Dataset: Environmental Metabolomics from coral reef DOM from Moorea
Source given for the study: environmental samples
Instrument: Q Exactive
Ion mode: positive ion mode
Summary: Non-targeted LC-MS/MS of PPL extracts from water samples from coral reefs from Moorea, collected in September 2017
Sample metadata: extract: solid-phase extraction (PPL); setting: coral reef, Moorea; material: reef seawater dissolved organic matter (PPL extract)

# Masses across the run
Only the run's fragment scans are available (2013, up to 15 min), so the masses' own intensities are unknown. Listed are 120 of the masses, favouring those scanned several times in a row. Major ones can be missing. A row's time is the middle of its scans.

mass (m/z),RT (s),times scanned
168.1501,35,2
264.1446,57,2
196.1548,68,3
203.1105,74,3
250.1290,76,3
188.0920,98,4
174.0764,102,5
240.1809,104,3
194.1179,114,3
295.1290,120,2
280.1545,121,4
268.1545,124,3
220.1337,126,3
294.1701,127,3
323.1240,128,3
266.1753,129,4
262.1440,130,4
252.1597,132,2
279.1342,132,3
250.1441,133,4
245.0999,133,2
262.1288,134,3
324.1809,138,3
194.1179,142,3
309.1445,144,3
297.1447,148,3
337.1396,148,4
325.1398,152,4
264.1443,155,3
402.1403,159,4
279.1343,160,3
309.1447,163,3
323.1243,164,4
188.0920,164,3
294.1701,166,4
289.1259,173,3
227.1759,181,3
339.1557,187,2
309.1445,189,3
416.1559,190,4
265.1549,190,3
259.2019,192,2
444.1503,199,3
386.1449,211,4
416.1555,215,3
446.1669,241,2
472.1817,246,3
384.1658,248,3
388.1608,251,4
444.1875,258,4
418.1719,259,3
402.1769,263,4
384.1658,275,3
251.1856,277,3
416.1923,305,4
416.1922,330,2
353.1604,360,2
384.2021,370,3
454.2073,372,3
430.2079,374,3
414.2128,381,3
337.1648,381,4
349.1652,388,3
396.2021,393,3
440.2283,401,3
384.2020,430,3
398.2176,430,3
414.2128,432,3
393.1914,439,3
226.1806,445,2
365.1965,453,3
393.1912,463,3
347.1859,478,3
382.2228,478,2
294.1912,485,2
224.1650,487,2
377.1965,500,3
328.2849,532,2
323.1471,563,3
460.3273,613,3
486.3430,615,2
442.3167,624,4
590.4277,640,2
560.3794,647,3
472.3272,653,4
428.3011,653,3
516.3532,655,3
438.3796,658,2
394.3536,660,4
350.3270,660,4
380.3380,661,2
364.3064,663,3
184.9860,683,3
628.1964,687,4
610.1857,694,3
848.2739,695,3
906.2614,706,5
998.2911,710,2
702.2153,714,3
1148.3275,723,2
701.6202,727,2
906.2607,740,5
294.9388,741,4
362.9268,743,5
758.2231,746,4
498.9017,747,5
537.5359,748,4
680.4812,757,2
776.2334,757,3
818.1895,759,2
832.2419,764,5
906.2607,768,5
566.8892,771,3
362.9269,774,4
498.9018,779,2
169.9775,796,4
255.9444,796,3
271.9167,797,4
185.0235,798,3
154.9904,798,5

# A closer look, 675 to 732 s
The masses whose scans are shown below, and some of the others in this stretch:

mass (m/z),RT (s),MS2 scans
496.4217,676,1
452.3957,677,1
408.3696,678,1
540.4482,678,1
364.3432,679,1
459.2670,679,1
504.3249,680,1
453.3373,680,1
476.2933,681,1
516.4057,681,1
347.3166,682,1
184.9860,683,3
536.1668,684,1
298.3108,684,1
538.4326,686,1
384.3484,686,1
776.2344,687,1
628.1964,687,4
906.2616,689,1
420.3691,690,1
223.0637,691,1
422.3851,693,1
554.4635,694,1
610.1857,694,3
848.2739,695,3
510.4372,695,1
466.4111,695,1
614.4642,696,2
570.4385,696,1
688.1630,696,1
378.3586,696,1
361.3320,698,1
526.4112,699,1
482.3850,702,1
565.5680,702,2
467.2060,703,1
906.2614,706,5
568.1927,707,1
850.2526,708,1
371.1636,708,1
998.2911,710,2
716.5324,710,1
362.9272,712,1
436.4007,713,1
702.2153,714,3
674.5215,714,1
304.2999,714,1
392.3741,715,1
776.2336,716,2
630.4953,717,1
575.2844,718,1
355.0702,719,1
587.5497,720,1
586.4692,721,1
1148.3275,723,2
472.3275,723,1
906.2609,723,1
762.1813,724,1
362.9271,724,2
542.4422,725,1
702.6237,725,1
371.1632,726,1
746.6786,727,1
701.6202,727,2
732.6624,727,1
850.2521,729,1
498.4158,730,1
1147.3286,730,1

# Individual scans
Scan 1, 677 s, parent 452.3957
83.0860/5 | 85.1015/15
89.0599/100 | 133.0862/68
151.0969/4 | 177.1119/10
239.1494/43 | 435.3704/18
Likely CCCCCCCCCCCCCCOCCOCCOCCOCCOCCO or a close isomer (C24H50O6, [M+NH4]+).
Peak formulas, by exact mass:
83.0860 C6H11+
85.1015 C6H13+
151.0969 C6H15O4+
239.1494 C10H23O6+
435.3704 C24H51O6+

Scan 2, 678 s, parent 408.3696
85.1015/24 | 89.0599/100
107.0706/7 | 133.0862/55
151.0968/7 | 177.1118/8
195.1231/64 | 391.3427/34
[M+NH4]+ of C22H46O5; a weak lead is 2-[2-[2-(2-tetradecoxyethoxy)ethoxy]ethoxy]ethanol, CCCCCCCCCCCCCCOCCOCCOCCOCCO or something close to it.
Peak formulas, by exact mass:
85.1015 C6H13+
107.0706 C4H11O3+
151.0968 C6H15O4+
195.1231 C8H19O5+
391.3427 C22H47O5+

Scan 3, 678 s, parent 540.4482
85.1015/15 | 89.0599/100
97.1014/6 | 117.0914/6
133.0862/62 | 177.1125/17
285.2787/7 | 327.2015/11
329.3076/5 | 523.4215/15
[M+NH4]+ of C28H58O8; a weak lead is CCCCCCCCCCCCCCOCCOCCOCCOCCOCCOCCOCCO or something close to it.
Peak formulas, by exact mass:
85.1015 C6H13+
97.1014 C7H13+
117.0914 C6H13O2+
285.2787 C18H37O2+
327.2015 C14H31O8+
523.4215 C28H59O8+

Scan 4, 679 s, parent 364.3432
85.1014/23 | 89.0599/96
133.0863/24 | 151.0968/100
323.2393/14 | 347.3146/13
[M+NH4]+ of C20H42O4; a weak lead is 2-[2-(2-tetradecoxyethoxy)ethoxy]ethanol, CCCCCCCCCCCCCCOCCOCCOCCO or something close to it.
Peak formulas, by exact mass:
85.1014 C6H13+
151.0968 C6H15O4+

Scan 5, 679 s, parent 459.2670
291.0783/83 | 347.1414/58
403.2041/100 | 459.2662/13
Best ion formula, uncertain: C27H40O4P+.
Peak formulas, by exact mass:
291.0783 C15H16O4P+
347.1414 C19H24O4P+
403.2041 C23H32O4P+
459.2662 C27H40O4P+ precursor

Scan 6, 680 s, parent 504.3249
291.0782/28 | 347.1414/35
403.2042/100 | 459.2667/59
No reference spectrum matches. Tentative formulas, best first: C29H47NO4P+, score 0.23. Precursor loses C2H7N to 459.2667.

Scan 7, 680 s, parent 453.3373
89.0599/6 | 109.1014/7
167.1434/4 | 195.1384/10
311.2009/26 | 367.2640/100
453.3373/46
Ion formula C30H45O3+; adduct and structure open.
Peak formulas, by exact mass:
109.1014 C8H13+
167.1434 C11H19O+
195.1384 C12H19O2+
311.2009 C21H27O2+
367.2640 C25H35O2+
453.3373 C30H45O3+ precursor

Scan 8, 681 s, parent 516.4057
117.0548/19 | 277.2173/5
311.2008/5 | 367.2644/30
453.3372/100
Ion C32H54NO4+, likely [M+NH4]+ of C32H50O4; structure open.
Peak formulas, by exact mass:
117.0548 C5H9O3+
277.2173 C18H29O2+
453.3372 C30H45O3+

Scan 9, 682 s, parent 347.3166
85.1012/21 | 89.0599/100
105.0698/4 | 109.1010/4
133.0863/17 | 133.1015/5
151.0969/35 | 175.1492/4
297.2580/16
Comes out with scan 4, and the two masses fit one molecule, C20H42O4, as [M+NH4]+ there and [M+H]+ here. Likely 2-[2-(2-tetradecoxyethoxy)ethoxy]ethanol, CCCCCCCCCCCCCCOCCOCCOCCO or a close isomer (C20H42O4, [M+H]+).
Peak formulas, by exact mass:
85.1012 C6H13+
105.0698 C8H9+
109.1010 C8H13+
133.1015 C10H13+
151.0969 C6H15O4+
175.1492 C13H19+

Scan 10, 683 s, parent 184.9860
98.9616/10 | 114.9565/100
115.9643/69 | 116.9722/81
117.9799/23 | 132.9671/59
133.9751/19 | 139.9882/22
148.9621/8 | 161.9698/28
Likely inorganic or metal-containing ion.

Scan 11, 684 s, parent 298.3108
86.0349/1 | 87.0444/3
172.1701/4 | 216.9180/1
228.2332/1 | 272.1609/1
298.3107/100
Ion formula C19H40NO+; adduct and structure open.

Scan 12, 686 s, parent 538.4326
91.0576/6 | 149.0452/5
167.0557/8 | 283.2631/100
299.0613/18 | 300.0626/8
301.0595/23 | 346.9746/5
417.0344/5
[M+NH4]+ of C28H56O8; a weak lead is CCCCCCCCCCCCCCCOCCOCCOCCOCCOCCOCC(=O)OC or something close to it. A better scan would help confirm this.
Peak formulas, by exact mass:
149.0452 C5H9O5+
167.0557 C5H11O6+
283.2631 C18H35O2+

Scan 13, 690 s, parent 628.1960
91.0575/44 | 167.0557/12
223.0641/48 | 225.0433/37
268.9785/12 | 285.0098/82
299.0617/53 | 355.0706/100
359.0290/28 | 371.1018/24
Likely siloxane background ion.

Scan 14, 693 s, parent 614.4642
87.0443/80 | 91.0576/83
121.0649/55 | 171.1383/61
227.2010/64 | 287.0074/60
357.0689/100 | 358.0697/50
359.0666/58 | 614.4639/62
Best ion formula, uncertain: C34H64NO8+. A better scan would help confirm this.
Peak formulas, by exact mass:
87.0443 C4H7O2+
121.0649 C8H9O+
171.1383 C10H19O2+
227.2010 C14H27O2+
614.4639 C34H64NO8+ precursor

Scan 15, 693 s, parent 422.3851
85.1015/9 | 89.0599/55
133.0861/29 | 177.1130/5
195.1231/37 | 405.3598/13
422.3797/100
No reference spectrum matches. No formula scored well. Precursor loses NH3 to 405.3598. Fragments with one fitting formula: 133.0861 C6H13O3+, 89.0599 C4H9O2+, 85.1015 C6H13+.

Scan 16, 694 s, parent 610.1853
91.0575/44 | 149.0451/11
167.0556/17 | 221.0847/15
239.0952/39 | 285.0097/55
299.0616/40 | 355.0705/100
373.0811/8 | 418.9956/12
Likely siloxane background ion.

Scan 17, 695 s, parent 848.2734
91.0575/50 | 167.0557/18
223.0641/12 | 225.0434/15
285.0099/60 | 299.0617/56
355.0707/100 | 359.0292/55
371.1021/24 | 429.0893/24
Likely siloxane background ion.

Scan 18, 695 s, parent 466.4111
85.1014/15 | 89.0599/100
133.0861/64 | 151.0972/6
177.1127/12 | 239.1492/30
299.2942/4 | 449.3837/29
[M+NH4]+ of C25H52O6; a weak lead is CCCCCCCCCCCCCCCOCCOCCOCCOCCOCCO or something close to it. Class: Organooxygen compounds.
Peak formulas, by exact mass:
85.1014 C6H13+
151.0972 C6H15O4+
239.1492 C10H23O6+
449.3837 C25H53O6+

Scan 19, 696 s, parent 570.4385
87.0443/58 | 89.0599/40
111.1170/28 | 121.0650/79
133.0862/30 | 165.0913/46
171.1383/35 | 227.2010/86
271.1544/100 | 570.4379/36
Best ion formula, uncertain: C32H60NO7+. A better scan would help confirm this.
Peak formulas, by exact mass:
87.0443 C4H7O2+
111.1170 C8H15+
121.0650 C8H9O+
165.0913 C10H13O2+
171.1383 C10H19O2+
227.2010 C14H27O2+
271.1544 C14H23O5+
570.4379 C32H60NO7+ precursor

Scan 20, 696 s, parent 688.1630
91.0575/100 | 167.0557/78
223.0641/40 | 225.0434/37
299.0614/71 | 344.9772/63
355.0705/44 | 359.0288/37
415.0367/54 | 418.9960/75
Likely siloxane background ion.

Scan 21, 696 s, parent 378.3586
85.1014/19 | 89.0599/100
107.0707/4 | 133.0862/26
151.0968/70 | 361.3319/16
[M+NH4]+ of C21H44O4; a weak lead is 2-[2-(2-pentadecoxyethoxy)ethoxy]ethanol, CCCCCCCCCCCCCCCOCCOCCOCCO or something close to it. Class: Organooxygen compounds.
Peak formulas, by exact mass:
85.1014 C6H13+
107.0707 C4H11O3+
151.0968 C6H15O4+
361.3319 C21H45O4+

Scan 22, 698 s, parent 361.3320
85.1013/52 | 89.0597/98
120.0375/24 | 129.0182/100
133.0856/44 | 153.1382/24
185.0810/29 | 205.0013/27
Appears at about the same time as scan 21, and the two masses fit one molecule, C21H44O4, as [M+NH4]+ there and [M+H]+ here. That would make the ion C21H45O4+.

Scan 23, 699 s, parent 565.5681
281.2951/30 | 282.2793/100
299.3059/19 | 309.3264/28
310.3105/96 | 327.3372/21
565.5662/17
Likely N-[2-(hexadecanoylamino)ethyl]octadecanamide, CCCCCCCCCCCCCCCCCC(=O)NCCNC(=O)CCCCCCCCCCCCCCC or a close isomer (C36H72N2O2, [M+H]+).
Peak formulas, by exact mass:
281.2951 C18H37N2+
282.2793 C18H36NO+
299.3059 C18H39N2O+
309.3264 C20H41N2+
310.3105 C20H40NO+
327.3372 C20H43N2O+
565.5662 C36H73N2O2+ precursor

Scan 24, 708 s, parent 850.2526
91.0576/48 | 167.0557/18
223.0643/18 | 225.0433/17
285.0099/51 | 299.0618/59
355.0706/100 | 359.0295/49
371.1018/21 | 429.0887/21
Likely siloxane background ion.

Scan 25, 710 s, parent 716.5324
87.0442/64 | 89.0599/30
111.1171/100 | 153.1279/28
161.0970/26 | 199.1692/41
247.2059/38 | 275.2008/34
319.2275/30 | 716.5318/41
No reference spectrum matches. Tentative formulas, best first: C39H74NO10+, score 0.82. Assuming C39H74NO10+: assigned ions: 319.2275 C20H31O3+, 275.2008 C18H27O2+, 247.2059 C17H27O+, 199.1692 C12H23O2+, 161.0970 C11H13O+, 153.1279 C10H17O+, 111.1171 C8H15+, 87.0442 C4H7O2+.

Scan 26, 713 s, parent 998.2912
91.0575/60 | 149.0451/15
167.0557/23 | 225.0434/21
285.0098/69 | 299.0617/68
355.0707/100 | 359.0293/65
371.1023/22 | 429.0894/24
Likely siloxane background ion.

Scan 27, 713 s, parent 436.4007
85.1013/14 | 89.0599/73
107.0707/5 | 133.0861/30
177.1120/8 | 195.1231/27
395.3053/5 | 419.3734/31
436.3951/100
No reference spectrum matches. No formula scored well. Precursor loses NH3 to 419.3734. Fragments with one fitting formula: 133.0861 C6H13O3+, 107.0707 C4H11O3+, 89.0599 C4H9O2+, 85.1013 C6H13+.

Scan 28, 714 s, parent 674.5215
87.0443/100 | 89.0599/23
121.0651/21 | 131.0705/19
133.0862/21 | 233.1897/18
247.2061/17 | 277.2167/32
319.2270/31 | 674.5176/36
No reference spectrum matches. Tentative formulas, best first: C37H72NO9+, score 0.70. Assuming C37H72NO9+: assigned product ions: 319.2270 C20H31O3+, 277.2167 C18H29O2+, 247.2061 C17H27O+, 233.1897 C16H25O+, 131.0705 C6H11O3+, 121.0651 C8H9O+, 87.0443 C4H7O2+.

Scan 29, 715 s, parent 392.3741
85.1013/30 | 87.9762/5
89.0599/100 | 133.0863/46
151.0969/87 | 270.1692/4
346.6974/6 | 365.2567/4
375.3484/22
Likely 2-[2-(2-hexadecoxyethoxy)ethoxy]ethanol, CCCCCCCCCCCCCCCCOCCOCCOCCO or a close isomer (C22H46O4, [M+NH4]+).
Peak formulas, by exact mass:
85.1013 C6H13+
151.0969 C6H15O4+
375.3484 C22H47O4+

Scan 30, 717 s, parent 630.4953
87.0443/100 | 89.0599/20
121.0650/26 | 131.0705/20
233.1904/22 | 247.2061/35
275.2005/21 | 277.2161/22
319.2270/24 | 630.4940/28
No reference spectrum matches. Tentative formulas, best first: C35H68NO8+, score 0.82. Assuming C35H68NO8+: fragment formulas: 319.2270 C20H31O3+, 277.2161 C18H29O2+, 275.2005 C18H27O2+, 247.2061 C17H27O+, 233.1904 C16H25O+, 131.0705 C6H11O3+, 121.0650 C8H9O+, 87.0443 C4H7O2+.

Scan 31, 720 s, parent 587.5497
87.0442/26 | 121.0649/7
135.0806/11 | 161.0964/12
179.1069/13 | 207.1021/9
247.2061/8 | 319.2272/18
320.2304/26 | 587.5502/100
Ion formula C36H72N2NaO2+; adduct and structure open. This ion alone may not settle the call.

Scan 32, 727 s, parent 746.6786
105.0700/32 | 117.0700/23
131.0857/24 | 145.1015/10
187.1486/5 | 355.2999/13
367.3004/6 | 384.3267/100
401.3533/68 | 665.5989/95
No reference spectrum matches. Tentative formulas, best first: C46H88N3O4+, score 0.29. Fragments with one fitting formula: 145.1015 C11H13+, 131.0857 C10H11+, 117.0700 C9H9+, 105.0700 C8H9+.

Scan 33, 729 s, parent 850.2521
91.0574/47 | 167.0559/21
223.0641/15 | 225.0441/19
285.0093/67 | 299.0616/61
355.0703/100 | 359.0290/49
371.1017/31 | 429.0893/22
Likely siloxane background ion.

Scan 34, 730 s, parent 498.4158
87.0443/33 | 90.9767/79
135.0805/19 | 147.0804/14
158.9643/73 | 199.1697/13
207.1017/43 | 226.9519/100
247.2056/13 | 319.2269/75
Best ion formula, uncertain: C29H56NO5+. A better scan would help confirm this. Some main peaks are unassigned, so the spectrum may be mixed.

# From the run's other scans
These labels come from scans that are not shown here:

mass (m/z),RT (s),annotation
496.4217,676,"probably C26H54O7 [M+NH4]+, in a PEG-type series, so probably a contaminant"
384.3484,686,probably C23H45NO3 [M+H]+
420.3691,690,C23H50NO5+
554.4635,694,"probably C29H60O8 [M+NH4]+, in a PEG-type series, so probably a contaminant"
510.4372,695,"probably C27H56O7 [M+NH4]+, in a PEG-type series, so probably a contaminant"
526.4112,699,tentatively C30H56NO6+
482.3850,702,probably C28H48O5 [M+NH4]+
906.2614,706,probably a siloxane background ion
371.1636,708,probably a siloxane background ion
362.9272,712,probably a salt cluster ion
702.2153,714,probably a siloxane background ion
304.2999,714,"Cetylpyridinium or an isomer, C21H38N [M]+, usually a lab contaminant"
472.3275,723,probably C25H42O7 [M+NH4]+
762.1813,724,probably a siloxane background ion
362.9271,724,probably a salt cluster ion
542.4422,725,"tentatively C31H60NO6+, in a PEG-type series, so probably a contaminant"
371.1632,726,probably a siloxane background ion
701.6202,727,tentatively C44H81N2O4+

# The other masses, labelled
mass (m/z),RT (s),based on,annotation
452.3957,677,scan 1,"likely CCCCCCCCCCCCCCOCCOCCOCCOCCOCCO or an isomer, C24H50O6 [M+NH4]+, usually a lab contaminant"
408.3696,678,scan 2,"tentatively 2-[2-[2-(2-tetradecoxyethoxy)ethoxy]ethoxy]ethanol or an isomer, C22H46O5 [M+NH4]+, usually a lab contaminant"
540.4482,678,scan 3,"tentatively CCCCCCCCCCCCCCOCCOCCOCCOCCOCCOCCOCCO or an isomer, C28H58O8 [M+NH4]+, usually a lab contaminant"
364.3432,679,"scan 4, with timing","probably [M+NH4]+ of the molecule that gives 347.3166 (likely 2-[2-(2-tetradecoxyethoxy)ethoxy]ethanol or an isomer), usually a lab contaminant"
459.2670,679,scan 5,tentatively C27H40O4P+
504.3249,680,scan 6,unknown
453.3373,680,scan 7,C30H45O3+
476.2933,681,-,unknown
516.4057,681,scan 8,probably C32H50O4 [M+NH4]+
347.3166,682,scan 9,"likely 2-[2-(2-tetradecoxyethoxy)ethoxy]ethanol or an isomer, C20H42O4 [M+H]+, usually a lab contaminant"
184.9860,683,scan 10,probably an inorganic or metal-containing ion
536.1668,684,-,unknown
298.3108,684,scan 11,probably C19H40NO+
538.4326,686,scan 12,"tentatively CCCCCCCCCCCCCCCOCCOCCOCCOCCOCCOCC(=O)OC or an isomer, C28H56O8 [M+NH4]+, usually a lab contaminant"
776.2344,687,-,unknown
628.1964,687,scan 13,probably a siloxane background ion
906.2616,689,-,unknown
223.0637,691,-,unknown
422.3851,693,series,"probably a PEG-type polymer or detergent, one of a series with steps of C2H4O"
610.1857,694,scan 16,probably a siloxane background ion
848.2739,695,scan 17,probably a siloxane background ion
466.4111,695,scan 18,"tentatively CCCCCCCCCCCCCCCOCCOCCOCCOCCOCCO or an isomer, C25H52O6 [M+NH4]+, usually a lab contaminant"
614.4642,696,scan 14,tentatively C34H64NO8+
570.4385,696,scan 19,tentatively C32H60NO7+
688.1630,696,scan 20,probably a siloxane background ion
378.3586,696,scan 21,"tentatively 2-[2-(2-pentadecoxyethoxy)ethoxy]ethanol or an isomer, C21H44O4 [M+NH4]+, usually a lab contaminant"
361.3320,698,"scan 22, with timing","probably [M+H]+ of the molecule that gives 378.3586 (tentatively 2-[2-(2-pentadecoxyethoxy)ethoxy]ethanol or an isomer), usually a lab contaminant"
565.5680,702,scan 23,"likely N-[2-(hexadecanoylamino)ethyl]octadecanamide or an isomer, C36H72N2O2 [M+H]+, usually a lab contaminant"
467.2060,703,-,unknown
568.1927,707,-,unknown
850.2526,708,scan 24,probably a siloxane background ion
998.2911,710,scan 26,probably a siloxane background ion
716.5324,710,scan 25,unknown
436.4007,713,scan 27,unknown
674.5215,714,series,"probably a PEG-type polymer or detergent, one of a series with steps of C2H4O"
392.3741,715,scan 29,"likely 2-[2-(2-hexadecoxyethoxy)ethoxy]ethanol or an isomer, C22H46O4 [M+NH4]+, usually a lab contaminant"
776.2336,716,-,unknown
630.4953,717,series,"probably a PEG-type polymer or detergent, one of a series with steps of C2H4O"
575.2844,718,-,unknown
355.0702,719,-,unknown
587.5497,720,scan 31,probably C36H72N2NaO2+
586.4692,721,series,"probably a PEG-type polymer or detergent, one of a series with steps of C2H4O"
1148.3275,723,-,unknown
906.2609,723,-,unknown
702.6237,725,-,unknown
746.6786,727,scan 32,unknown
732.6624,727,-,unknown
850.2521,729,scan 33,probably a siloxane background ion
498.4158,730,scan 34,"tentatively C29H56NO5+ (the spectrum may be mixed), in a PEG-type series, so probably a contaminant"
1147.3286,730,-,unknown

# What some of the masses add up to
- At 682 s, 2 masses probably come from one molecule, likely 2-[2-(2-tetradecoxyethoxy)ethoxy]ethanol or an isomer (C20H42O4), usually a lab contaminant: 347.3166 [M+H]+ and 364.3432 [M+NH4]+.
- At 696 s, 2 masses probably come from one molecule, tentatively 2-[2-(2-pentadecoxyethoxy)ethoxy]ethanol or an isomer (C21H44O4), usually a lab contaminant: 378.3586 [M+NH4]+ and 361.3320 [M+H]+.